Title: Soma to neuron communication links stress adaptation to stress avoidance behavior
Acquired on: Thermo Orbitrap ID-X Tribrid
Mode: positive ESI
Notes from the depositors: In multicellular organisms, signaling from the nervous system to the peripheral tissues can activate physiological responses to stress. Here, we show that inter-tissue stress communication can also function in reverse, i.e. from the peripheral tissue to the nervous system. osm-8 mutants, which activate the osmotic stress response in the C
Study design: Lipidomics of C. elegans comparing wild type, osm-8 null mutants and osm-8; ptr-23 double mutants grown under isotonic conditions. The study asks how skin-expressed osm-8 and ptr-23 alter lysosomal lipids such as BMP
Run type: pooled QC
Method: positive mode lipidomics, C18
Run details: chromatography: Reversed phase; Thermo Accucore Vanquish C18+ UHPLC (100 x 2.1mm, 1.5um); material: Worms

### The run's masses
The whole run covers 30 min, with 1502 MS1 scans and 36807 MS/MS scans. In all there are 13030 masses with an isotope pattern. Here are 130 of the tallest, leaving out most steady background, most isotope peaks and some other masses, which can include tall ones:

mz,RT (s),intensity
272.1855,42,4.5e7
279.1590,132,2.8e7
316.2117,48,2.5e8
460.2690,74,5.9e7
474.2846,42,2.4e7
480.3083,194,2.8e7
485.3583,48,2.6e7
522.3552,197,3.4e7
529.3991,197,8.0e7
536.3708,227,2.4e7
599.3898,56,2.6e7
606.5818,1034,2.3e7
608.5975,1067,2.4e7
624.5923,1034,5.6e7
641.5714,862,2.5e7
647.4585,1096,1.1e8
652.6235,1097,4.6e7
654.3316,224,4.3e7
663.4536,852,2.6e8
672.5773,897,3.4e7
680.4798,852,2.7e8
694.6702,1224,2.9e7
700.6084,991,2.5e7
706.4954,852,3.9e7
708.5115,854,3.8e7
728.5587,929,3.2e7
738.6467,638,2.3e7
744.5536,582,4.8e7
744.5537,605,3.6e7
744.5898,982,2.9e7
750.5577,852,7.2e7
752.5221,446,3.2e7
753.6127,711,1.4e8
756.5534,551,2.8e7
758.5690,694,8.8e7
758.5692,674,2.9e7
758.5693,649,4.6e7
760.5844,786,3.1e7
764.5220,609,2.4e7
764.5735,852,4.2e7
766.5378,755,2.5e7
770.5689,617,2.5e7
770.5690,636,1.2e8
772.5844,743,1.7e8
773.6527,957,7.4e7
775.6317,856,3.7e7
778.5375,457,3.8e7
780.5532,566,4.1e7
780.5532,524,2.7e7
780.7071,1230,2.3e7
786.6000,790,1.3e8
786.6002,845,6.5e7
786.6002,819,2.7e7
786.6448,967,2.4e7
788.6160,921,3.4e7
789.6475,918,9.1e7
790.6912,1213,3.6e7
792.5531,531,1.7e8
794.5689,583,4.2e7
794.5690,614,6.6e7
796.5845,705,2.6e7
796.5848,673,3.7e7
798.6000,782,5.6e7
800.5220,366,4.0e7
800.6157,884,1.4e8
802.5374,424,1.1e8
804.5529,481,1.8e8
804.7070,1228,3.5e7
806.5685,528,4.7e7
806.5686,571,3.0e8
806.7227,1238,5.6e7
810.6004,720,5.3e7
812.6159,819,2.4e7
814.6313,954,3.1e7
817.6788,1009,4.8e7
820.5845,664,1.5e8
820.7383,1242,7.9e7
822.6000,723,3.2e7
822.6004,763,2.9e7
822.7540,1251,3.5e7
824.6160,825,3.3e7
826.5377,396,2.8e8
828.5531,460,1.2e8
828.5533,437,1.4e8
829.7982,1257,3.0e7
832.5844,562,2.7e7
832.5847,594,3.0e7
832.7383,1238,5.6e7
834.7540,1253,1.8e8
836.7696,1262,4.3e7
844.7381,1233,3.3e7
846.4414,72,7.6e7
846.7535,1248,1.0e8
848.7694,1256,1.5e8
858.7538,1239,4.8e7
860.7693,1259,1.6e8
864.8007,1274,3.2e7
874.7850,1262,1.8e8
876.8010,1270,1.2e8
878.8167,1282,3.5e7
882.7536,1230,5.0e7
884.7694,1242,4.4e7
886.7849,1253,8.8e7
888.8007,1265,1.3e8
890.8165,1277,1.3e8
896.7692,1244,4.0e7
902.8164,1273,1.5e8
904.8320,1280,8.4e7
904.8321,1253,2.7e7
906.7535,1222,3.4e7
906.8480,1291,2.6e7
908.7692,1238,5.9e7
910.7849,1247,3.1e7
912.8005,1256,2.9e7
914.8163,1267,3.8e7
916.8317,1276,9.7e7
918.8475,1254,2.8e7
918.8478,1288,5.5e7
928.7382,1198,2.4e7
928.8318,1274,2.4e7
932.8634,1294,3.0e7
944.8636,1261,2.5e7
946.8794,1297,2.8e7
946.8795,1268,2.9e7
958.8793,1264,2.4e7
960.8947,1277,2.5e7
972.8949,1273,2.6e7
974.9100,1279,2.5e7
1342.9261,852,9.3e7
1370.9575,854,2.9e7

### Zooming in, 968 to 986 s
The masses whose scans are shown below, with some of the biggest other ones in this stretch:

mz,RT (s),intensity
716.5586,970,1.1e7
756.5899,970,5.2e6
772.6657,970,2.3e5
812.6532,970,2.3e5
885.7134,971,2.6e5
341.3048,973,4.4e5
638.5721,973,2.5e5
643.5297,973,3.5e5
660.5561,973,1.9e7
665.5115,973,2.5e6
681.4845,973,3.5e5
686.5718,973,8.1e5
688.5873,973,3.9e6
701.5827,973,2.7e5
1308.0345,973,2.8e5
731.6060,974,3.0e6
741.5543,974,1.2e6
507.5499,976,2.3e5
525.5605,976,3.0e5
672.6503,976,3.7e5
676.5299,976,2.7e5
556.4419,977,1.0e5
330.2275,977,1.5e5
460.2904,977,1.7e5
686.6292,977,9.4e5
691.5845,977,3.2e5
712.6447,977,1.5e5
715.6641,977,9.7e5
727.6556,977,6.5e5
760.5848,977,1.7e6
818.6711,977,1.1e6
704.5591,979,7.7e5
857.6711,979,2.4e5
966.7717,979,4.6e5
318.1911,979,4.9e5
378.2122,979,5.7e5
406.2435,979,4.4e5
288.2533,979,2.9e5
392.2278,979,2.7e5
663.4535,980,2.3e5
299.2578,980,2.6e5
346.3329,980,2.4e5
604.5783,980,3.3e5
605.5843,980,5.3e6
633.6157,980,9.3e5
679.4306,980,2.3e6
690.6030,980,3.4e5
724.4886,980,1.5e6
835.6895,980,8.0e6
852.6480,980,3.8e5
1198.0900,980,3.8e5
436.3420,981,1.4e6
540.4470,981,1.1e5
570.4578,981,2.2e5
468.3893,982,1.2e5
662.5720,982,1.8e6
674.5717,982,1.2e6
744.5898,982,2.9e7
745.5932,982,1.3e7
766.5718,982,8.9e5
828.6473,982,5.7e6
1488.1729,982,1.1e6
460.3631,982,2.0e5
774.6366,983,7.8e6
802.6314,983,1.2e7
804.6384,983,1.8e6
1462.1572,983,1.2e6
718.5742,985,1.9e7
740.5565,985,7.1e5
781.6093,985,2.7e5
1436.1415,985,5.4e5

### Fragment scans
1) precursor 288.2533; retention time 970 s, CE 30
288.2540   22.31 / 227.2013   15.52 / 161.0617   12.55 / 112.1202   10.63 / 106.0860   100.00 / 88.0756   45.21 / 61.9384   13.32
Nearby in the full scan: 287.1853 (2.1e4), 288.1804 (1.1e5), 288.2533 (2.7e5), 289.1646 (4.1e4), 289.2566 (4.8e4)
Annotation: Lauryl diethanolamide, CCCCCCCCCCCC(=O)N(CCO)CCO or a close isomer (C16H33NO3, [M+H]+). (p = 0.97). Class: Fatty Acyls.
Ranked candidates for C16H33NO3 [M+H]+: Lauryl diethanolamide, CCCCCCCCCCCC(=O)N(CCO)CCO: 16%; not listed: 84%
Peaks: 88.0756 C4H10NO+; 106.0860 C4H12NO2+ loss of C12H22O; 288.2540 precursor

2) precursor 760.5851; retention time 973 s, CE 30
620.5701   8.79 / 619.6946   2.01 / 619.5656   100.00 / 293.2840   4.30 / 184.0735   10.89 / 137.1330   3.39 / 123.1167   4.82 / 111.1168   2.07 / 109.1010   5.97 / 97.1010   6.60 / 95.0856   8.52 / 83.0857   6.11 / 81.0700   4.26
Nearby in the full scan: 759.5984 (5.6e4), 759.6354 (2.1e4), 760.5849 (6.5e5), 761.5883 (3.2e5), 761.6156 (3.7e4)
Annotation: Composition C42H83NO8P+; not identified further. (p = 1.00). Class: Glycerophospholipids.
Peaks: 81.0700 C6H9+; 83.0857 C6H11+; 95.0856 C7H11+; 97.1010 C7H13+; 109.1010 C8H13+; 123.1167 C9H15+; 184.0735 C5H15NO4P+; 293.2840 C20H37O+; 619.5656 C40H75O4+ loss of C2H8NO4P

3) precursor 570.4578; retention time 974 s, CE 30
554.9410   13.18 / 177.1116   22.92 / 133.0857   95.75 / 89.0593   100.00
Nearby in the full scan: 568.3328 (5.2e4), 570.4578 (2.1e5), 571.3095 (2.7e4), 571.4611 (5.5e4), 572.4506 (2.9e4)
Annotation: C29H64NO9+; most likely C29H60O9 as [M+NH4]+. No structure assigned. (p = 0.94). Class: Organooxygen compounds.
Ranked candidates for C29H60O9 [M+NH4]+: CCCCCCCCCCCC(C)OCCOCCOCCOCCOCCOCCOCCOCCO: 26%; CCCCCCCCCCCCCOCCOCCOCCOCCOCCOCCOCCOCCO: 14%; CCCCCCCCCCC(CC)OCCOCCOCCOCCOCCOCCOCCOCCO (in silico): 4%; CCCCCCC(CCCCCC)OCCOCCOCCOCCOCCOCCOCCOCCO (in silico): 3%; not listed: 53%
Peaks: 89.0593 C4H9O2+; 133.0857 C6H13O3+; 177.1116 C8H17O4+

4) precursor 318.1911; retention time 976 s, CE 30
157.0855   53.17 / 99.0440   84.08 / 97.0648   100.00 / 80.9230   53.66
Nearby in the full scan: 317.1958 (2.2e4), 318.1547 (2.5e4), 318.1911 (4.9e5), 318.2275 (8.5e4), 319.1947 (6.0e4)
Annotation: Ion formula probably C15H28NO6+. (p = 0.71).
Peaks: 97.0648 C6H9O+; 99.0440 C5H7O2+; 157.0855 C8H13O3+ loss of C7H15NO3

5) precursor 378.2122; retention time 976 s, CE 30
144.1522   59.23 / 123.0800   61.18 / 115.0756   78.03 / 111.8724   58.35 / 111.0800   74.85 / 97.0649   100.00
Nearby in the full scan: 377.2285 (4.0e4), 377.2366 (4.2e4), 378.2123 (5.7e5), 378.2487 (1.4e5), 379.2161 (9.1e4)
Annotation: Composition C17H32NO8+; not identified further. A better scan would help confirm this. (p = 0.93).
Ranked candidates for C17H28O8 [M+NH4]+: C(OCC(COCC1CO1)(COCC1CO1)COCC1CO1)C1CO1: 20%; not listed: 80%
Peaks: 97.0649 C6H9O+; 111.0800 C7H11O+; 115.0756 C6H11O2+; 123.0800 C8H11O+

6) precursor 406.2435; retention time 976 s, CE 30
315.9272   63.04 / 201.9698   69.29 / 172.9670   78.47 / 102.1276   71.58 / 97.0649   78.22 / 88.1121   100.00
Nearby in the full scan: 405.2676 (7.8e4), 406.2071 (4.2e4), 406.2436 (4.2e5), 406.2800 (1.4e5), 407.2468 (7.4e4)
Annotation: Ion formula probably C19H36NO8+. A better scan would help confirm this. (p = 0.75).
Peaks: 97.0649 C6H9O+

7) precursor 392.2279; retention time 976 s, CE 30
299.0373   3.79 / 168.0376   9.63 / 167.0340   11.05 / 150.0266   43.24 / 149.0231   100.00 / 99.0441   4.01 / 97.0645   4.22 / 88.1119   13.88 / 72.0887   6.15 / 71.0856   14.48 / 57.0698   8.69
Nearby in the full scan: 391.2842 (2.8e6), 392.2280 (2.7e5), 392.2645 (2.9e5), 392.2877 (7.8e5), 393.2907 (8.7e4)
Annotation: Ion formula probably C18H34NO8+. This spectrum alone may not be enough to confirm it. (p = 0.73) The spectrum may be mixed.
Peaks: 57.0698 C4H9+; 71.0856 C5H11+; 97.0645 C6H9O+; 99.0441 C5H7O2+; 149.0231 C8H5O3+; 167.0340 C8H7O4+

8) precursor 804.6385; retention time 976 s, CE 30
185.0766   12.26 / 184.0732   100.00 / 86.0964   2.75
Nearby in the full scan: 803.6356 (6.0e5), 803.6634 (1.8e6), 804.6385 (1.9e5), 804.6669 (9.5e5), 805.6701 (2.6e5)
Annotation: Tentatively the lipid PC 37:1 (C45H88NO8P, [M+H]+). The selected precursor is its M+2 isotope peak. (p = 0.69) The spectrum may be mixed.

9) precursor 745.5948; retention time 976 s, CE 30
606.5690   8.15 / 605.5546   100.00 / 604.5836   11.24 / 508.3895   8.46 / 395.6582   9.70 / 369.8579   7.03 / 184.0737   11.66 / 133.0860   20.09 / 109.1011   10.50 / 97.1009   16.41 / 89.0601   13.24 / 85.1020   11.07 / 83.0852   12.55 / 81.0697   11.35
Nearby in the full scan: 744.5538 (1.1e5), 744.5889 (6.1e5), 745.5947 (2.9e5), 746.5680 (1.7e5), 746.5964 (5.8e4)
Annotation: Ion formula probably C42H83NO7P+. The selected precursor is its M+1 isotope peak.

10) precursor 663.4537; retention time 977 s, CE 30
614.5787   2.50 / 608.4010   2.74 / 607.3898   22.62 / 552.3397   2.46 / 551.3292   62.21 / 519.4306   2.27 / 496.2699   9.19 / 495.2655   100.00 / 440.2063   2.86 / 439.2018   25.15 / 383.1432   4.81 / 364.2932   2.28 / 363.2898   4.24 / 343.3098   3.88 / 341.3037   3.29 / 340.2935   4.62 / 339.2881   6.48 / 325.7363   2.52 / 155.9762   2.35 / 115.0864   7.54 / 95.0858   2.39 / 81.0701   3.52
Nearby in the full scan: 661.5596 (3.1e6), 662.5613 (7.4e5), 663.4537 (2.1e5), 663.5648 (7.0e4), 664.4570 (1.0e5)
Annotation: [M+H]+ of Tris(2,4-di-tert-butylphenyl)phosphate (C42H63O4P); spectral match. CC(C)(C)c1cc(C(C)(C)C)ccc1OP(=O)(Oc1ccc(C(C)(C)C)cc1C(C)(C)C)Oc1ccc(C(C)(C)C)cc1C(C)(C)C No standard was run, so an isomer is possible. Belongs to Organic phosphoric acids and derivatives.
Peaks: 439.2018 C26H32O4P+; 495.2655 C30H40O4P+ loss of C12H24; 607.3898 C38H56O4P+ loss of C4H8

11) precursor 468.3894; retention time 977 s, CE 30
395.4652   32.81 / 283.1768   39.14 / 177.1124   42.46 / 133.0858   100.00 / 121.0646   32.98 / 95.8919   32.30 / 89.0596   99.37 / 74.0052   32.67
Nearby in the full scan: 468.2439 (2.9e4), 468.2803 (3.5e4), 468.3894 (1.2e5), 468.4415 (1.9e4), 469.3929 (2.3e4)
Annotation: C24H54NO7+; most likely C24H50O7 as [M+NH4]+. No structure assigned. (p = 0.74). Class: Organooxygen compounds.
Ranked candidates for C24H50O7 [M+NH4]+: Hexaethylene glycol monododecyl ether, CCCCCCCCCCCCOCCOCCOCCOCCOCCOCCO: 14%; CCCCCCCCCCC(C)OCCOCCOCCOCCOCCOCCO (in silico): 10%; CC(C)CC(C)CC(CC(C)C)OCCOCCOCCOCCOCCOCCO: 5%; not listed: 71%
Peaks: 121.0646 C8H9O+

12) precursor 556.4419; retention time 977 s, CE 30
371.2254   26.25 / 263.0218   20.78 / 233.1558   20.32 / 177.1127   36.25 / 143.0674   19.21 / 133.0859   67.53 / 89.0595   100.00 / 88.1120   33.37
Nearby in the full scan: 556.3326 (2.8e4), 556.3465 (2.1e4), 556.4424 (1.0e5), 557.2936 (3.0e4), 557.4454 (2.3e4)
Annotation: Composition C28H62NO9+; not identified further. (p = 1.00). Class: Organooxygen compounds.
Peaks: 89.0595 C4H9O2+; 133.0859 C6H13O3+; 177.1127 C8H17O4+

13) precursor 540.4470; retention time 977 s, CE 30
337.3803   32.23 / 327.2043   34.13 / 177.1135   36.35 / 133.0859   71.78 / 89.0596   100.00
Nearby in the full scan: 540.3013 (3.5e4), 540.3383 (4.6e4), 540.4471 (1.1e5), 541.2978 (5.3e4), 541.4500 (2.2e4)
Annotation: Tentatively CCCCCCCCCCCCCCOCCOCCOCCOCCOCCOCCOCCO or a related isomer (C28H58O8, [M+NH4]+). (p = 0.60) Class: Organooxygen compounds. The spectrum may be mixed.

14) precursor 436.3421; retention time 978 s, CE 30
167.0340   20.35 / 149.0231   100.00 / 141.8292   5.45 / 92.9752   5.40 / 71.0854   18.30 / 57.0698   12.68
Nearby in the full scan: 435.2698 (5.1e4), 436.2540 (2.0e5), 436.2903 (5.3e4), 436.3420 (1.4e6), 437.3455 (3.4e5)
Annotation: C26H46NO4+; most likely C26H42O4 as [M+NH4]+. No structure assigned. (p = 0.93). Class: Benzene and substituted derivatives.
Ranked candidates for C26H42O4 [M+NH4]+: Dinonyl phthalate, CCCCCCCCCOC(=O)c1ccccc1C(=O)OCCCCCCCCC: 11%; Octyl decyl phthalate, CCCCCCCCCCOC(=O)c1ccccc1C(=O)OCCCCCCCC: 5%; 1-O-heptyl 2-O-undecyl benzene-1,2-dicarboxylate, CCCCCCCCCCCOC(=O)c1ccccc1C(=O)OCCCCCCC: 4%; bis(2-ethylheptyl) benzene-1,2-dicarboxylate, CCCCCC(CC)COC(=O)c1ccccc1C(=O)OCC(CC)CCCCC: 3%; not listed: 77%
Peaks: 57.0698 C4H9+; 71.0854 C5H11+; 149.0231 C8H5O3+; 167.0340 C8H7O4+

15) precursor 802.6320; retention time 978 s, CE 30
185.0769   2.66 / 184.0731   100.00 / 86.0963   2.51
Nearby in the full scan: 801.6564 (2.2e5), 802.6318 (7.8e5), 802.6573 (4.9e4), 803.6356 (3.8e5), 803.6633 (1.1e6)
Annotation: [M+H]+ of PC 37:1, C45H88NO8P. (p = 1.00).
Peaks: 184.0731 C5H15NO4P+

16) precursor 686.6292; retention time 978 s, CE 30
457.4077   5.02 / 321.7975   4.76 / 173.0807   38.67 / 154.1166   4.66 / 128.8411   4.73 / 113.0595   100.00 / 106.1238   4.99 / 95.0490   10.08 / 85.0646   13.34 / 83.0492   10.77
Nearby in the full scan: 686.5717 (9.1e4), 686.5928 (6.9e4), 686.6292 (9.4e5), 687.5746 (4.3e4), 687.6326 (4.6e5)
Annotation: Ion formula probably C41H84NO6+. A better scan would help confirm this. (p = 0.72).
Peaks: 83.0492 C5H7O+; 85.0646 C5H9O+; 95.0490 C6H7O+; 113.0595 C6H9O2+; 173.0807 C8H13O4+

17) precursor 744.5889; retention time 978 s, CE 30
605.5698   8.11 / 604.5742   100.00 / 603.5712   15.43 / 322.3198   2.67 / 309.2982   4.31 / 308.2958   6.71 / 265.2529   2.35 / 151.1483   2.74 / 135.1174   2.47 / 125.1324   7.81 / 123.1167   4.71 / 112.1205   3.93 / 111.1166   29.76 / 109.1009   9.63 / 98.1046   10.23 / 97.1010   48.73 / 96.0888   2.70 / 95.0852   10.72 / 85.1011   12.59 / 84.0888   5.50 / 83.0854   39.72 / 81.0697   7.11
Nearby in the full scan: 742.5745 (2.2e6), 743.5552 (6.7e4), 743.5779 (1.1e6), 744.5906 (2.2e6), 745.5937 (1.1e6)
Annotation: Ion formula probably C42H83NO7P+. (p = 0.75).
Peaks: 81.0697 C6H9+; 83.0854 C6H11+; 85.1011 C6H13+; 95.0852 C7H11+; 97.1010 C7H13+; 109.1009 C8H13+; 111.1166 C8H15+; 123.1167 C9H15+; 125.1324 C9H17+; 603.5712 C40H75O3+ loss of C2H8NO4P

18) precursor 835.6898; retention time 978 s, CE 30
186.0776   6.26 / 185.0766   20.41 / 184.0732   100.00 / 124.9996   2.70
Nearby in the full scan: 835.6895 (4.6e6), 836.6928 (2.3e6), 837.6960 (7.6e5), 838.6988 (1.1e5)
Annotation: Composition C46H96N2O8P+; not identified further. (p = 0.99). Class: Glycerophospholipids.
Peaks: 184.0732 C5H15NO4P+

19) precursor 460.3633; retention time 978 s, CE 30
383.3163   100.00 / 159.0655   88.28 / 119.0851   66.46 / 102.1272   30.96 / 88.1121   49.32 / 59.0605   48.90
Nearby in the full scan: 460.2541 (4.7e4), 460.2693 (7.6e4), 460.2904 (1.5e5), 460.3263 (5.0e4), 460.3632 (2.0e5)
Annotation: Composition C25H50NO6+; not identified further. (p = 0.96) The spectrum may be mixed.
Peaks: 119.0851 C9H11+; 159.0655 C7H11O4+

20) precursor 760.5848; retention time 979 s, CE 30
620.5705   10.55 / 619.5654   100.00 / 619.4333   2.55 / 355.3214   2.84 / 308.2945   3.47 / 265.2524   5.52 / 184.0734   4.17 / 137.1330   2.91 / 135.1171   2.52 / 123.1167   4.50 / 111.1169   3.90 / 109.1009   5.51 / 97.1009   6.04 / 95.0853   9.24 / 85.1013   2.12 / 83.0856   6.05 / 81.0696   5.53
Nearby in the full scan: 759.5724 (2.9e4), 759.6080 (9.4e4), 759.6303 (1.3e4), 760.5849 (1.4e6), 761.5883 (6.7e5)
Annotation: Lipid: PE 37:1 (C42H82NO8P, [M+H]+).
Peaks: 81.0696 C6H9+; 83.0856 C6H11+; 95.0853 C7H11+; 97.1009 C7H13+; 109.1009 C8H13+; 123.1167 C9H15+; 265.2524 C18H33O+; 619.5654 C40H75O4+ loss of C2H8NO4P

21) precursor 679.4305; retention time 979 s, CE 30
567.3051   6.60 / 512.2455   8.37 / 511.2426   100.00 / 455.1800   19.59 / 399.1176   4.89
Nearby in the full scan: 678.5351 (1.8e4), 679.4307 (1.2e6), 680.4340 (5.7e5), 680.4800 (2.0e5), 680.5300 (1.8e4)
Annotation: Tentative formulas, best first: C40H59N2O7+, score 0.11.

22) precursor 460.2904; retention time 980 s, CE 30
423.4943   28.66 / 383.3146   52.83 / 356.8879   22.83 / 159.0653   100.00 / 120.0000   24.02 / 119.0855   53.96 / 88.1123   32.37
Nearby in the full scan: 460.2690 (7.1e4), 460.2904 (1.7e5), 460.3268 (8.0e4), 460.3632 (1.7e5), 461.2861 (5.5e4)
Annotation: Low-mass fragments fit 159.0653 C7H11O4+, 119.0855 C9H11+, 88.1123 C5H14N+. The spectrum may be mixed.

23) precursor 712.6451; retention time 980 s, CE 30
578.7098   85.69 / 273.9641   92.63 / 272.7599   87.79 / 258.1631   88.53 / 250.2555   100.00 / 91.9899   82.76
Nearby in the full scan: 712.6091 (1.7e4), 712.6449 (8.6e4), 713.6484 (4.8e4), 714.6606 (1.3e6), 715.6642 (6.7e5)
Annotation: Ion formula probably C43H86NO6+. A better scan would help confirm this. Some main peaks are unassigned, so the spectrum may be mixed.

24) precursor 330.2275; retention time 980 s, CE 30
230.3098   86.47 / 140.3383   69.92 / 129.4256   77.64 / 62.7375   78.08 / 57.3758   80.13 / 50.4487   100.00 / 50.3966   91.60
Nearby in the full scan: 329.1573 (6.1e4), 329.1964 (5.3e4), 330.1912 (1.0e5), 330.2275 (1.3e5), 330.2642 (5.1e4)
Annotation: Ion formula probably C17H32NO5+. A better scan would help confirm this. Some main peaks are unassigned, so the spectrum may be mixed. The spectrum may be mixed.

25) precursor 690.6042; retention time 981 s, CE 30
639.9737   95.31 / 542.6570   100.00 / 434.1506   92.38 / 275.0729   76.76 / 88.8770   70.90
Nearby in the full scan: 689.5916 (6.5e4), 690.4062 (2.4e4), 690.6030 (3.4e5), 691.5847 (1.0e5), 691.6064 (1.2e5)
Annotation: Reads as inorganic or metal-containing ion. (p = 0.65)

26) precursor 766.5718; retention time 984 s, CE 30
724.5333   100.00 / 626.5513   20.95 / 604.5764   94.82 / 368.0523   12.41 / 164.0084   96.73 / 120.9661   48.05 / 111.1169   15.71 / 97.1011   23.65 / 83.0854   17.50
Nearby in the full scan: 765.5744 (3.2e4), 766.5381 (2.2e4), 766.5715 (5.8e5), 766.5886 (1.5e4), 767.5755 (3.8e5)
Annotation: Ion formula probably C42H82NNaO7P+. (p = 0.62).
Peaks: 83.0854 C6H11+; 97.1011 C7H13+; 111.1169 C8H15+; 164.0084 C2H8NNaO4P+

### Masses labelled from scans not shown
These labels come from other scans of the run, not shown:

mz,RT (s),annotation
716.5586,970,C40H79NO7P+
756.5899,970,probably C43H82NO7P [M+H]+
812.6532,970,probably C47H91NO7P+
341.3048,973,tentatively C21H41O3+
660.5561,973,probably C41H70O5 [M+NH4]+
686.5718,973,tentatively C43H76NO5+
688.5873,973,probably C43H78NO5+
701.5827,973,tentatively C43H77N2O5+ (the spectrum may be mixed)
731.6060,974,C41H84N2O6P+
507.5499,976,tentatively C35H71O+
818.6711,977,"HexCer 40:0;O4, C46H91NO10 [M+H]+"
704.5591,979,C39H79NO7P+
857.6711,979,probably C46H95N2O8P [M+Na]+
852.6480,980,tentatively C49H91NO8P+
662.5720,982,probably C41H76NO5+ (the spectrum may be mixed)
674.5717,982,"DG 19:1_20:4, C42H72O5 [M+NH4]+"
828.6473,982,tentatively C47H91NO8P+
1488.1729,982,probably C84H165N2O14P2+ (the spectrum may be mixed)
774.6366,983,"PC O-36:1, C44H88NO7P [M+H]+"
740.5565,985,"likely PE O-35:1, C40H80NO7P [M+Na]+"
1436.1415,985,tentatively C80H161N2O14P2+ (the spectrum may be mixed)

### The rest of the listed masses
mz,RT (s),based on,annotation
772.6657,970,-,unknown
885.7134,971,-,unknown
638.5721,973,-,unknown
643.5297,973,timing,probably [M+H]+ of the molecule that gives 660.5561 (C41H70O5)
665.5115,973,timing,probably [M+Na]+ of the molecule that gives 660.5561 (C41H70O5)
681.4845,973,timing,probably [M+K]+ of the molecule that gives 660.5561 (C41H70O5)
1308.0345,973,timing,probably [2M+Na]+ of the molecule that gives 660.5561 (C41H70O5)
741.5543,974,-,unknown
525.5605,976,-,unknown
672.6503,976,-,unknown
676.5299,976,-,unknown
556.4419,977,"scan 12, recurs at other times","C28H62NO9+ (perhaps background, or a peak's tail)"
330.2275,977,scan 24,tentatively C17H32NO5+ (the spectrum may be mixed)
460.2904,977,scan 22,unknown
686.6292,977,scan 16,tentatively C41H84NO6+
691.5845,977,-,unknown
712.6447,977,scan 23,tentatively C43H86NO6+ (the spectrum may be mixed)
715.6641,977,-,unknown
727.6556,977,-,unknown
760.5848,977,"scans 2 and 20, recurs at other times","PE 37:1, C42H82NO8P [M+H]+ (perhaps background, or a peak's tail)"
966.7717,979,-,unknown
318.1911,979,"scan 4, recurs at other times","tentatively C15H28NO6+ (perhaps background, or a peak's tail)"
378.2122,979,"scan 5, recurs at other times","probably C17H32NO8+ (perhaps background, or a peak's tail)"
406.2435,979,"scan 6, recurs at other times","tentatively C19H36NO8+ (perhaps background, or a peak's tail)"
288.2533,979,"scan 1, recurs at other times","Lauryl diethanolamide or an isomer, C16H33NO3 [M+H]+, usually a lab contaminant (perhaps background, or a peak's tail)"
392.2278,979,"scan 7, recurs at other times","tentatively C18H34NO8+ (the spectrum may be mixed) (perhaps background, or a peak's tail)"
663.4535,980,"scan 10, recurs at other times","putatively Tris(2,4-di-tert-butylphenyl)phosphate, C42H63O4P [M+H]+, usually a lab contaminant (perhaps background, or a peak's tail)"
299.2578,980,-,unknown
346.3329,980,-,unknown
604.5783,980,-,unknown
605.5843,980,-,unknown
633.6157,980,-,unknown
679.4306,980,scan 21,unknown
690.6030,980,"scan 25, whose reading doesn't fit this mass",unknown
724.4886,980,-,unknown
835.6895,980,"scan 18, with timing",probably [M+H]+ of the molecule that gives 857.6711 (C46H95N2O8P)
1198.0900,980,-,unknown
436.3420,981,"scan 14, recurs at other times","probably C26H42O4 [M+NH4]+ (perhaps background, or a peak's tail)"
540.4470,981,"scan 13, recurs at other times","tentatively CCCCCCCCCCCCCCOCCOCCOCCOCCOCCOCCOCCO or an isomer, C28H58O8 [M+NH4]+ (the spectrum may be mixed), usually a lab contaminant (perhaps background, or a peak's tail)"
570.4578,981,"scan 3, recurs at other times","probably C29H60O9 [M+NH4]+ (perhaps background, or a peak's tail)"
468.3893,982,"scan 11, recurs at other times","probably C24H50O7 [M+NH4]+ (perhaps background, or a peak's tail)"
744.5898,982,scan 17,tentatively C42H83NO7P+
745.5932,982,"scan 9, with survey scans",probably an isotope peak of 744.5898
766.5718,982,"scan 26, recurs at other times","tentatively C42H82NNaO7P+ (perhaps background, or a peak's tail)"
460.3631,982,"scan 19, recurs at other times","C25H50NO6+ (the spectrum may be mixed) (perhaps background, or a peak's tail)"
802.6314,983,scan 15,"PC 37:1, C45H88NO8P [M+H]+"
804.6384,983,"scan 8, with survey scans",probably an isotope peak of 802.6314
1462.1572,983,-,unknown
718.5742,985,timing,probably [M+H]+ of the molecule that gives 740.5565 (likely PE O-35:1)
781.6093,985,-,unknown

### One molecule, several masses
- At 973 s, 5 masses probably come from one molecule, C41H70O5: 660.5561 [M+NH4]+, 643.5297 [M+H]+, 665.5115 [M+Na]+, 681.4845 [M+K]+ and 1308.0345 [2M+Na]+.
- At 979 s, 2 masses probably come from one molecule, C46H95N2O8P: 857.6711 [M+Na]+ and 835.6895 [M+H]+.
- At 985 s, 2 masses probably come from one molecule, likely PE O-35:1 (C40H80NO7P): 740.5565 [M+Na]+ and 718.5742 [M+H]+.